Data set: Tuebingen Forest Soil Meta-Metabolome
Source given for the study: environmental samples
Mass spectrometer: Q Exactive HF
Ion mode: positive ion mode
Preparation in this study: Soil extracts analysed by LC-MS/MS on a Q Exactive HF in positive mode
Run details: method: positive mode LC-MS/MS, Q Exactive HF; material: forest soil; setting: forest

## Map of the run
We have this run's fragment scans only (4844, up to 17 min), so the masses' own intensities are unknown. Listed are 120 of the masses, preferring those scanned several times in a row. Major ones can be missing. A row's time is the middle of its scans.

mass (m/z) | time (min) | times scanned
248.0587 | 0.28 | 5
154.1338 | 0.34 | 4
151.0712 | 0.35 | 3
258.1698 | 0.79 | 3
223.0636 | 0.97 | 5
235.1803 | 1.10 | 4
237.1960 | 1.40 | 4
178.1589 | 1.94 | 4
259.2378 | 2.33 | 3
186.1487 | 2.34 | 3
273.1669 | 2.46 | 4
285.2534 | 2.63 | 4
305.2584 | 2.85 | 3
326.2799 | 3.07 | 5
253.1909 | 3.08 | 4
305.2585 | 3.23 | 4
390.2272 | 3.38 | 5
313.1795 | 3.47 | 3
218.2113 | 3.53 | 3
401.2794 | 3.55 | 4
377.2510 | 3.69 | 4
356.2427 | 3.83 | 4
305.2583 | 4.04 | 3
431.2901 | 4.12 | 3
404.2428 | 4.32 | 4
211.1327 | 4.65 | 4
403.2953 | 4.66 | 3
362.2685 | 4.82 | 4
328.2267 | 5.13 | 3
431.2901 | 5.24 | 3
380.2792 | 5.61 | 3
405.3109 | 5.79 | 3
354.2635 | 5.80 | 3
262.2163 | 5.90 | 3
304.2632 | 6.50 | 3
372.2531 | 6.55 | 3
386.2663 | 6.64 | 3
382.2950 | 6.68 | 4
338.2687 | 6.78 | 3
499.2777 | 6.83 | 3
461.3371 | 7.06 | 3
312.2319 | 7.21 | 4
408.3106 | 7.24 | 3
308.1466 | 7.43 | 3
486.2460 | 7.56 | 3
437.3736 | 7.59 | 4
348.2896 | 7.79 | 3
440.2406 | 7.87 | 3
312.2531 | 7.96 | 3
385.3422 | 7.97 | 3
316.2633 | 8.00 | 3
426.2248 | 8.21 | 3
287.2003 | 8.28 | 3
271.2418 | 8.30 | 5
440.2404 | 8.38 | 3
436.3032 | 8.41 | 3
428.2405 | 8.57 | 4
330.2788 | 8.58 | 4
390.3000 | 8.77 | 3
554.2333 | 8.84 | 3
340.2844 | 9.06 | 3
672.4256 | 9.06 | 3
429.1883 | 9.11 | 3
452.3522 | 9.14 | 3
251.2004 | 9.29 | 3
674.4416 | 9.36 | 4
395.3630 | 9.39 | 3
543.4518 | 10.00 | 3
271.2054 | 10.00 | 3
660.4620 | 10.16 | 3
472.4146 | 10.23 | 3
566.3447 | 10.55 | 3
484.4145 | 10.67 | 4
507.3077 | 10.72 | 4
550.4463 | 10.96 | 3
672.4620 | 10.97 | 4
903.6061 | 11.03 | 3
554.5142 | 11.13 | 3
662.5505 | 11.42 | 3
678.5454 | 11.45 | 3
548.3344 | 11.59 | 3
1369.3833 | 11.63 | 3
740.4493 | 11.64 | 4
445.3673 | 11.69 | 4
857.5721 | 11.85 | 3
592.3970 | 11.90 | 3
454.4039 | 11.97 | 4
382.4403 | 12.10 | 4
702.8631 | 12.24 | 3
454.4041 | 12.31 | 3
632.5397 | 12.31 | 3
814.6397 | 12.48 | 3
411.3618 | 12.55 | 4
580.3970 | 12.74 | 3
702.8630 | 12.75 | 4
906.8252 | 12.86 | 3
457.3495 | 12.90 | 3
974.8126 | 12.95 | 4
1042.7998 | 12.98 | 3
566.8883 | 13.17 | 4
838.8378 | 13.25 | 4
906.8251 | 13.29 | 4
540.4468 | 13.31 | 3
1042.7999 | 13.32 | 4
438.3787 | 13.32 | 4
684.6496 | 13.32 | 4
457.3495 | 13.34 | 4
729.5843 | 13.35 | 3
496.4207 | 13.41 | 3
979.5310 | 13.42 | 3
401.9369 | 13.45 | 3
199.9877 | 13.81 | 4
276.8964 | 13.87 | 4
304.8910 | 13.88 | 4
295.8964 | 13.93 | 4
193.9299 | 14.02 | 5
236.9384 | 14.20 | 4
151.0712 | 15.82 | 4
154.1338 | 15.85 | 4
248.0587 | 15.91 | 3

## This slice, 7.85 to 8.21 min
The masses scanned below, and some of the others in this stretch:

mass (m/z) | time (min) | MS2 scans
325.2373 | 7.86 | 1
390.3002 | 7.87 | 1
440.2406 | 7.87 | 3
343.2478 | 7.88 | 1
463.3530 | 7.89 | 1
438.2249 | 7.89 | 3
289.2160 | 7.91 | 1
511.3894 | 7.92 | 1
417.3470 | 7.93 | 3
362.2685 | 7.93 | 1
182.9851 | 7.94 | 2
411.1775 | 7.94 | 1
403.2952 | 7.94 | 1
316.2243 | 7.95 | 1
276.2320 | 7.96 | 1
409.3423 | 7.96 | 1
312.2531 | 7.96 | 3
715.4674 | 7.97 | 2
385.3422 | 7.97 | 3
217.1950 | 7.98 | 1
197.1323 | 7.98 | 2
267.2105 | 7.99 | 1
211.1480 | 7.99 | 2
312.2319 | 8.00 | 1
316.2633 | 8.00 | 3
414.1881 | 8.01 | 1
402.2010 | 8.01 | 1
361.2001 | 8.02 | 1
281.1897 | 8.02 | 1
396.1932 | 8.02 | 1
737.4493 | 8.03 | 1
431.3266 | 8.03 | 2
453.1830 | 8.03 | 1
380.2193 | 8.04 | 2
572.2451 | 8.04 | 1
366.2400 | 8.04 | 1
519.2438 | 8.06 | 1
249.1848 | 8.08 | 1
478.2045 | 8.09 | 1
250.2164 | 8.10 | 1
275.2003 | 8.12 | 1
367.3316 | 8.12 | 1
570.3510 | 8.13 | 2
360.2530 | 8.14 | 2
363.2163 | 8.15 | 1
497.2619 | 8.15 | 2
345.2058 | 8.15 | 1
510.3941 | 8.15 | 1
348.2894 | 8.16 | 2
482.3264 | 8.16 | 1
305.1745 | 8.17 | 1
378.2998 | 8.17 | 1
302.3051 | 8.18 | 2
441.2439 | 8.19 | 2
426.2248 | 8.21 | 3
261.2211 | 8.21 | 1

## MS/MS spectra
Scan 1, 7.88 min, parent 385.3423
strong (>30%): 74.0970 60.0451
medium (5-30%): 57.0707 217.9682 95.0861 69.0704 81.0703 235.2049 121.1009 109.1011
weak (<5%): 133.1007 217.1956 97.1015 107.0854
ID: Tentative composition C22H45N2O3+. This ion alone may not settle the call. Estimated probability 0.63.
Annotated peaks: 109.1011: C8H13+; 107.0854: C8H11+; 97.1015: C7H13+; 95.0861: C7H11+; 81.0703: C6H9+; 74.0970: C4H12N+; 69.0704: C5H9+; 60.0451: C2H6NO+; 57.0707: C4H9+

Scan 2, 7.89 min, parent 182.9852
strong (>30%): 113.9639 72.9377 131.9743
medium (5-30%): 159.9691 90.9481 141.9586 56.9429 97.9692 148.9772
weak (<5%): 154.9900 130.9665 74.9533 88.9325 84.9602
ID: Reads as inorganic or metal-containing ion. Estimated probability 0.80.

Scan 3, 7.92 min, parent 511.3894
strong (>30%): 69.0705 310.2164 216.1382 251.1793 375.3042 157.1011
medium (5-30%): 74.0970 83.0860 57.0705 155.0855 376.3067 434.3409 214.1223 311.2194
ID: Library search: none. Formula: undetermined. Fragments with one fitting formula: 157.1011 C12H13+, 155.0855 C12H11+, 83.0860 C6H11+.

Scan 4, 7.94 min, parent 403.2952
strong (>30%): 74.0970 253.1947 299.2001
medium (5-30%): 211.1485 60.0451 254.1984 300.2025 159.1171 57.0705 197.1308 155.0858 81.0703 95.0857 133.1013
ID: Ion formula C24H39N2O3+; adduct and structure open. This ion alone may not settle the call. Estimated probability 0.93.
Annotated peaks: 299.2001: C20H27O2+ (C4H12N2O lost); 253.1947: C19H25+ (C5H14N2O3 lost); 211.1485: C16H19+ (C8H20N2O3 lost); 155.0858: C12H11+; 95.0857: C7H11+; 81.0703: C6H9+; 74.0970: C4H12N+; 60.0451: C2H6NO+; 57.0705: C4H9+

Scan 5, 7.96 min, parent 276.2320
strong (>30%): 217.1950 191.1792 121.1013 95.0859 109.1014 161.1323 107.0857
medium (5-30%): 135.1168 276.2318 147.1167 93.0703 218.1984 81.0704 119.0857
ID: Tentative composition C18H30NO+. Estimated probability 0.82.
Annotated peaks: 276.2318: precursor; 217.1950: C16H25+ (C2H5NO lost); 191.1792: C14H23+ (C4H7NO lost); 161.1323: C12H17+ (C6H13NO lost); 119.0857: C9H11+ (C9H19NO lost); 109.1014: C8H13+ (C10H17NO lost); 107.0857: C8H11+ (C10H19NO lost); 95.0859: C7H11+ (C11H19NO lost); 93.0703: C7H9+ (C11H21NO lost); 81.0704: C6H9+ (C12H21NO lost)

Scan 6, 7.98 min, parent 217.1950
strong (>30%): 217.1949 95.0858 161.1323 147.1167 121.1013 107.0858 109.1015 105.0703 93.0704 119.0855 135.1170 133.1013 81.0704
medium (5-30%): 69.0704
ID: Ion formula C16H25+; adduct and structure open. Estimated probability 1.00.
Annotated peaks: 217.1949: precursor; 161.1323: C12H17+ (C4H8 lost); 119.0855: C9H11+ (C7H14 lost); 109.1015: C8H13+ (C8H12 lost); 107.0858: C8H11+ (C8H14 lost); 105.0703: C8H9+ (C8H16 lost); 95.0858: C7H11+ (C9H14 lost); 93.0704: C7H9+ (C9H16 lost); 81.0704: C6H9+ (C10H16 lost); 69.0704: C5H9+ (C11H16 lost)

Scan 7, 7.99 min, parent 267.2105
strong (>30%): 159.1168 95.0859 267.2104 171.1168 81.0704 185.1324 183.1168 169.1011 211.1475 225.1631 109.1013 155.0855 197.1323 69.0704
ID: Ion formula C20H27+; adduct and structure open. Estimated probability 1.00.
Annotated peaks: 267.2104: precursor; 225.1631: C17H21+ (C3H6 lost); 211.1475: C16H19+ (C4H8 lost); 197.1323: C15H17+ (C5H10 lost); 185.1324: C14H17+ (C6H10 lost); 183.1168: C14H15+ (C6H12 lost); 171.1168: C13H15+ (C7H12 lost); 169.1011: C13H13+ (C7H14 lost); 155.0855: C12H11+ (C8H16 lost); 109.1013: C8H13+ (C12H14 lost); 95.0859: C7H11+ (C13H16 lost); 81.0704: C6H9+ (C14H18 lost); 69.0704: C5H9+ (C15H18 lost)

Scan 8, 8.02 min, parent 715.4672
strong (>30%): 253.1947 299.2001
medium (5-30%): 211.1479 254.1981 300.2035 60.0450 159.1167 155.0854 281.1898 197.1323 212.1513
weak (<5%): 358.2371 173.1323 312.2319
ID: Ion formula C44H63N2O6+; adduct and structure open. Estimated probability 0.93.
Annotated peaks: 299.2001: C20H27O2+; 281.1898: C20H25O+; 253.1947: C19H25+; 211.1479: C16H19+; 197.1323: C15H17+; 155.0854: C12H11+; 60.0450: C2H6NO+
Structure candidates for C22H31NO3 [2M+H]+, most likely first: CC(=O)NC1CC2C(C)(C(=O)O)CCCC2(C)c2ccc(C(C)C)cc21 (in silico) (21%); not listed (79%)

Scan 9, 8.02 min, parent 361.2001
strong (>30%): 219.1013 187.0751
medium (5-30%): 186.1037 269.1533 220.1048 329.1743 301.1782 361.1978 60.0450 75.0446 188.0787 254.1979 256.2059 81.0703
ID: Ion C21H29O5+, likely [M+H]+ of C21H28O5; structure open. Estimated probability 0.89.
Annotated peaks: 361.1978: precursor; 329.1743: C20H25O4+ (CH4O lost); 269.1533: C18H21O2+ (C3H8O3 lost); 219.1013: C13H15O3+ (C8H14O2 lost); 187.0751: C12H11O2+ (C9H18O3 lost); 186.1037: C13H14O+•; 81.0703: C6H9+; 75.0446: C3H7O2+
Structure candidates for C21H28O5 [M+H]+, most likely first: COC(=O)c1cc2c(cc1OC)C1(C)CCCC(C)(C(=O)OC)C1CC2 (41%); COC(=O)C1(C)CCCC2(C)c3cc(OC)c(OC(C)=O)cc3CCC12 (10%); COC(=O)C1(C)CCCC2(C)c3cc(OCCC(=O)O)ccc3CCC12 (5%); not listed (44%)

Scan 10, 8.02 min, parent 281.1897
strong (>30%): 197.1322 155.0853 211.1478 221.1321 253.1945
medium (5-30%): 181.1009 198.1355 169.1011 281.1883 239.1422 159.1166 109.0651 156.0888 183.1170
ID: Ion formula C20H25O+; adduct and structure open. Estimated probability 1.00. Class: Prenol lipids.
Annotated peaks: 281.1883: precursor; 253.1945: C19H25+ (CO lost); 239.1422: C17H19O+ (C3H6 lost); 221.1321: C17H17+ (C3H8O lost); 211.1478: C16H19+ (C4H6O lost); 197.1322: C15H17+ (C5H8O lost); 183.1170: C14H15+ (C6H10O lost); 181.1009: C14H13+ (C6H12O lost); 169.1011: C13H13+ (C7H12O lost); 155.0853: C12H11+ (C8H14O lost); 109.0651: C7H9O+ (C13H16 lost)

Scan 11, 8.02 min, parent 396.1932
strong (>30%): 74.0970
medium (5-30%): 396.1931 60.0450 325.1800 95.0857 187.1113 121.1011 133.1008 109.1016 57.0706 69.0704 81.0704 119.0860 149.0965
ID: Ion C22H31KNO3+, likely [M+K]+ of C22H31NO3; structure open. This ion alone may not settle the call. Estimated probability 0.79.
Annotated peaks: 396.1931: precursor; 325.1800: C21H25O3+; 187.1113: C13H15O+; 149.0965: C10H13O+; 119.0860: C9H11+; 109.1016: C8H13+; 95.0857: C7H11+; 81.0704: C6H9+; 74.0970: C4H12N+; 69.0704: C5H9+; 60.0450: C2H6NO+; 57.0706: C4H9+

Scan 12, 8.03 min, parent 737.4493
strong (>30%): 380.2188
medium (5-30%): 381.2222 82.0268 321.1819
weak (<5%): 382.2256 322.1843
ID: Appears at about the same time as scan 11, and together they fit one molecule, C22H31NO3, as [M+K]+ there and [2M+Na]+ here. The ion is then C44H62N2NaO6+.
Annotated peaks: 380.2188: C22H31NNaO3+; 82.0268: C2H5NNaO+

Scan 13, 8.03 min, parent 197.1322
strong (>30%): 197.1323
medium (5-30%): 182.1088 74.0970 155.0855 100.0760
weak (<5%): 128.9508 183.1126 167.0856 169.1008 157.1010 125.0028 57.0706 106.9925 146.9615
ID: Ion formula C15H17+; adduct and structure open. Estimated probability 0.96.
Annotated peaks: 197.1323: precursor; 182.1088: C14H14+•; 169.1008: C13H13+ (C2H4 lost); 167.0856: C13H11+ (C2H6 lost); 157.1010: C12H13+ (C3H4 lost); 155.0855: C12H11+ (C3H6 lost); 57.0706: C4H9+ (C11H8 lost)

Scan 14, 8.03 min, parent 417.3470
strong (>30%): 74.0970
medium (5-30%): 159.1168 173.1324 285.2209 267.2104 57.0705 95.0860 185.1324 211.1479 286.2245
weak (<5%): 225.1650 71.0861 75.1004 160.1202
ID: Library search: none. Formula: undetermined. Fragments with one fitting formula: 95.0860 C7H11+.

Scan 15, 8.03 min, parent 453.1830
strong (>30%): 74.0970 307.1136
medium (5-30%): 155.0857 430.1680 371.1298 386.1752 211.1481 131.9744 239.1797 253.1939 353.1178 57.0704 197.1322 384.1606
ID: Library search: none. Formula: undetermined. Fragments with one fitting formula: 155.0857 C12H11+.

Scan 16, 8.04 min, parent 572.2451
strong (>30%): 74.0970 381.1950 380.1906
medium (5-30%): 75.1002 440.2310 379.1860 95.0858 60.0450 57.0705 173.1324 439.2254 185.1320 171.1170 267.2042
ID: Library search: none. Formula: undetermined. Fragments with one fitting formula: 171.1170 C13H15+, 95.0858 C7H11+.

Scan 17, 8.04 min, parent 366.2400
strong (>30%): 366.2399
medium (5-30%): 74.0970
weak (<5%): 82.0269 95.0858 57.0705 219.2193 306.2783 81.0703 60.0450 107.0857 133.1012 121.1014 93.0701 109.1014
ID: Ion C22H33NNaO2+, likely [M+Na]+ of C22H33NO2; structure open. This ion alone may not settle the call. Estimated probability 0.77.
Annotated peaks: 366.2399: precursor; 109.1014: C8H13+; 107.0857: C8H11+; 95.0858: C7H11+; 93.0701: C7H9+; 82.0269: C2H5NNaO+; 81.0703: C6H9+; 74.0970: C4H12N+; 60.0450: C2H6NO+; 57.0705: C4H9+

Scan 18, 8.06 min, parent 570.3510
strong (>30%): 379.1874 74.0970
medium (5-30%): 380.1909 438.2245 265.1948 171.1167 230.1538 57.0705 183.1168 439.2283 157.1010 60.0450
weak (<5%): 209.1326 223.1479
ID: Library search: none. Formula: undetermined. Fragments with one fitting formula: 171.1167 C13H15+, 157.1010 C12H13+.

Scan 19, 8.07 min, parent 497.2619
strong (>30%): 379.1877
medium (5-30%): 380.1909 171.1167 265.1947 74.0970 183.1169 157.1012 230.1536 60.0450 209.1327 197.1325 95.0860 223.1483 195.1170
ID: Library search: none. Formula candidates: C26H38N2NaO6+, score 0.12. Fragments with one fitting formula: 171.1167 C13H15+, 157.1012 C12H13+, 95.0860 C7H11+.

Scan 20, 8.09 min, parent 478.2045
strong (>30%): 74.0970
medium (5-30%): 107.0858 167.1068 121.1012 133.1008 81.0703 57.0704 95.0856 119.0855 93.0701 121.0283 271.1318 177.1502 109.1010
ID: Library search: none. Formula: undetermined. Fragments with one fitting formula: 167.1068 C10H15O2+, 119.0855 C9H11+, 109.1010 C8H13+, 107.0858 C8H11+, 95.0856 C7H11+, 93.0701 C7H9+, 81.0703 C6H9+.

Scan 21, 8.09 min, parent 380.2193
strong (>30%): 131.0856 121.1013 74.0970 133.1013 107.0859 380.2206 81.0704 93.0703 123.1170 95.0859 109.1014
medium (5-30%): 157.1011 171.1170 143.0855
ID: Appears at about the same time as scan 11, and together they fit one molecule, C22H31NO3, as [M+K]+ there and [M+Na]+ here. That would make the ion C22H31NNaO3+.
Annotated peaks: 380.2206: precursor; 171.1170: C13H15+; 157.1011: C12H13+; 143.0855: C11H11+; 109.1014: C8H13+; 107.0859: C8H11+; 95.0859: C7H11+; 93.0703: C7H9+; 81.0704: C6H9+; 74.0970: C4H12N+

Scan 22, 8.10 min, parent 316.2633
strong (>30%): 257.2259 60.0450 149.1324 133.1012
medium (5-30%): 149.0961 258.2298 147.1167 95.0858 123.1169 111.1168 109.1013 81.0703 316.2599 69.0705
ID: Ion C21H34NO+, likely [M+H]+ of C21H33NO; structure open. Estimated probability 0.81.
Annotated peaks: 316.2599: precursor; 257.2259: C19H29+ (C2H5NO lost); 149.1324: C11H17+ (C10H17NO lost); 149.0961: C10H13O+ (C11H21N lost); 111.1168: C8H15+; 109.1013: C8H13+; 95.0858: C7H11+; 81.0703: C6H9+; 69.0705: C5H9+; 60.0450: C2H6NO+

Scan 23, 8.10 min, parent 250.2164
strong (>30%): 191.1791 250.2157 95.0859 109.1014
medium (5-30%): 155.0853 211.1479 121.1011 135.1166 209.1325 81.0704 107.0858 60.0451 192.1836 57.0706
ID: Ion C16H28NO+, likely [M+H]+ of C16H27NO; structure open. Estimated probability 0.83.
Annotated peaks: 250.2157: precursor; 191.1791: C14H23+ (C2H5NO lost); 109.1014: C8H13+ (C8H15NO lost); 107.0858: C8H11+ (C8H17NO lost); 95.0859: C7H11+ (C9H17NO lost); 81.0704: C6H9+ (C10H19NO lost); 60.0451: C2H6NO+ (C14H22 lost); 57.0706: C4H9+ (C12H19NO lost)

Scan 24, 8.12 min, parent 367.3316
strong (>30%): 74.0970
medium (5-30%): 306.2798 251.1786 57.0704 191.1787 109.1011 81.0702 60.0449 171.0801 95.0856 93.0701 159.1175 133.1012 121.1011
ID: Tentatively the lipid FA 18:3;O amide of isobutylamine (C22H39NO2, [M+NH4]+). A better scan would help confirm this. Estimated probability 0.54.
Annotated peaks: 306.2798: C20H36NO+ (C2H7NO lost); 191.1787: C14H23+ (C8H20N2O2 lost); 109.1011: C8H13+; 95.0856: C7H11+; 93.0701: C7H9+; 81.0702: C6H9+; 74.0970: C4H12N+; 60.0449: C2H6NO+; 57.0704: C4H9+

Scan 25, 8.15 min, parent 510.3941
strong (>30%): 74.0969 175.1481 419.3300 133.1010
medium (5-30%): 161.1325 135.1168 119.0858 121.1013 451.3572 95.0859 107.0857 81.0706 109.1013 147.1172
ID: Tentative composition C33H52NO3+. This ion alone may not settle the call. Estimated probability 0.88.
Annotated peaks: 451.3572: C31H47O2+ (C2H5NO lost); 419.3300: C30H43O+ (C3H9NO2 lost); 175.1481: C13H19+; 161.1325: C12H17+; 119.0858: C9H11+; 109.1013: C8H13+; 107.0857: C8H11+; 95.0859: C7H11+; 81.0706: C6H9+; 74.0969: C4H12N+

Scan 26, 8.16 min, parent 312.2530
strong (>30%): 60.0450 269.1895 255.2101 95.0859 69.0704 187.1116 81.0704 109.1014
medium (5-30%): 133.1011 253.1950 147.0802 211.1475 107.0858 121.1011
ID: Ion formula C18H34NO3+; adduct and structure open. Estimated probability 0.92.
Annotated peaks: 147.0802: C10H11O+; 109.1014: C8H13+; 107.0858: C8H11+; 95.0859: C7H11+; 81.0704: C6H9+; 69.0704: C5H9+; 60.0450: C2H6NO+

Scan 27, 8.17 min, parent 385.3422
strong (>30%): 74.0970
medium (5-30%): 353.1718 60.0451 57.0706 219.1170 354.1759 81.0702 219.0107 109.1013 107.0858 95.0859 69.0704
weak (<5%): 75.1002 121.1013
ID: Tentative composition C22H45N2O3+. This ion alone may not settle the call. Estimated probability 0.70.
Annotated peaks: 109.1013: C8H13+; 107.0858: C8H11+; 95.0859: C7H11+; 81.0702: C6H9+; 74.0970: C4H12N+; 69.0704: C5H9+; 60.0451: C2H6NO+; 57.0706: C4H9+

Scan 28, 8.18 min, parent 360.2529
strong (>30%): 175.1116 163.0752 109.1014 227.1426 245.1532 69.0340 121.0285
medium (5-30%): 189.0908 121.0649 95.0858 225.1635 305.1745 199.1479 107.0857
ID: Ion C22H34NO3+, likely [M+NH4]+ of C22H30O3; structure open. Estimated probability 0.78.
Annotated peaks: 245.1532: C16H21O2+ (C6H13NO lost); 227.1426: C16H19O+ (C6H15NO2 lost); 225.1635: C17H21+ (C5H13NO3 lost); 199.1479: C15H19+ (C7H15NO3 lost); 189.0908: C12H13O2+ (C10H21NO lost); 175.1116: C12H15O+ (C10H19NO2 lost); 163.0752: C10H11O2+ (C12H23NO lost); 121.0649: C8H9O+; 121.0285: C7H5O2+; 109.1014: C8H13+; 107.0857: C8H11+; 95.0858: C7H11+; 69.0340: C4H5O+

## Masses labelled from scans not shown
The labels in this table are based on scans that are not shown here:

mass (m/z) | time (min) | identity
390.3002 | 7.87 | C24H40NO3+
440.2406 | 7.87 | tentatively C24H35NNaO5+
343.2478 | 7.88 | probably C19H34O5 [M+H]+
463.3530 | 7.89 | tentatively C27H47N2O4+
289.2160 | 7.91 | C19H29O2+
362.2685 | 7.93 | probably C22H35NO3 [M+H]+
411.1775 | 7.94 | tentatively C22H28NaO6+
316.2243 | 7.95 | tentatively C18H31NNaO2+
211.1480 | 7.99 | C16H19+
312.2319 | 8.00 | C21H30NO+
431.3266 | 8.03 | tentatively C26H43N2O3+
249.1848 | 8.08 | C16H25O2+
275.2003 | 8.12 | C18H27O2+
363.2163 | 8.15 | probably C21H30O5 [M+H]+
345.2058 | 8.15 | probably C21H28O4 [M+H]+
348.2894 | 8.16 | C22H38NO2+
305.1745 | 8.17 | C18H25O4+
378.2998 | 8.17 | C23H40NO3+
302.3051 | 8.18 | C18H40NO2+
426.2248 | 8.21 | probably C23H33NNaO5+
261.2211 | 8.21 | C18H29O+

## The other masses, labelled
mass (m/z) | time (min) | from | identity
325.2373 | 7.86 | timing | probably [M+H-H2O]+ of the molecule that gives 343.2478 (C19H34O5)
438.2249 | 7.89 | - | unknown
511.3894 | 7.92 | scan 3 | unknown
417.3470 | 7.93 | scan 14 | unknown
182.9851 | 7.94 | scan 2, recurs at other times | probably an inorganic or metal-containing ion (perhaps background, or a peak's tail)
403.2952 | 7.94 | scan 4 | probably C24H39N2O3+
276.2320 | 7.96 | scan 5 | tentatively C18H30NO+
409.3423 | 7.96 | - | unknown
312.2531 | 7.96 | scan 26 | C18H34NO3+
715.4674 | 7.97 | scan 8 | C44H63N2O6+
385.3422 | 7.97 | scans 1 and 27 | tentatively C22H45N2O3+
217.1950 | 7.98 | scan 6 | C16H25+
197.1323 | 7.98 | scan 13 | C15H17+
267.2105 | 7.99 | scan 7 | C20H27+
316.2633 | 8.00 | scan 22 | probably C21H33NO [M+H]+
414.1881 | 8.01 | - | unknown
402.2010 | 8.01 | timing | probably [M+2Na-H]+ of the molecule that gives 396.1932 (C22H31NO3)
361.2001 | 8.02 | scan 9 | probably C21H28O5 [M+H]+
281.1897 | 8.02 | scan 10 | C20H25O+
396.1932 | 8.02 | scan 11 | probably C22H31NO3 [M+K]+
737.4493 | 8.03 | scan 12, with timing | probably [2M+Na]+ of the molecule that gives 396.1932 (C22H31NO3)
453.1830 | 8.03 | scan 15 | unknown
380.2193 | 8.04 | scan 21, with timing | probably [M+Na]+ of the molecule that gives 396.1932 (C22H31NO3)
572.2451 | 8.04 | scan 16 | unknown
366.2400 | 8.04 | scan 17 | probably C22H33NO2 [M+Na]+
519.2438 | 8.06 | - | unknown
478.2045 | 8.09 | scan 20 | unknown
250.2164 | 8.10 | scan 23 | probably C16H27NO [M+H]+
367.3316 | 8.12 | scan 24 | tentatively FA 18:3;O amide of isobutylamine, C22H39NO2 [M+NH4]+
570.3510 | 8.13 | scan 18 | unknown
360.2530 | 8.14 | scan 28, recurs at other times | probably C22H30O3 [M+NH4]+ (perhaps background, or a peak's tail)
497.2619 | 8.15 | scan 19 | unknown
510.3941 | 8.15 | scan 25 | tentatively C33H52NO3+
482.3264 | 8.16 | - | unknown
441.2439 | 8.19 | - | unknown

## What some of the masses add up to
- At 7.88 min, 2 masses probably come from one molecule, C19H34O5: 343.2478 [M+H]+ and 325.2373 [M+H-H2O]+.
- At 8.02 min, 4 masses probably come from one molecule, C22H31NO3: 396.1932 [M+K]+, 380.2193 [M+Na]+, 402.2010 [M+2Na-H]+ and 737.4493 [2M+Na]+.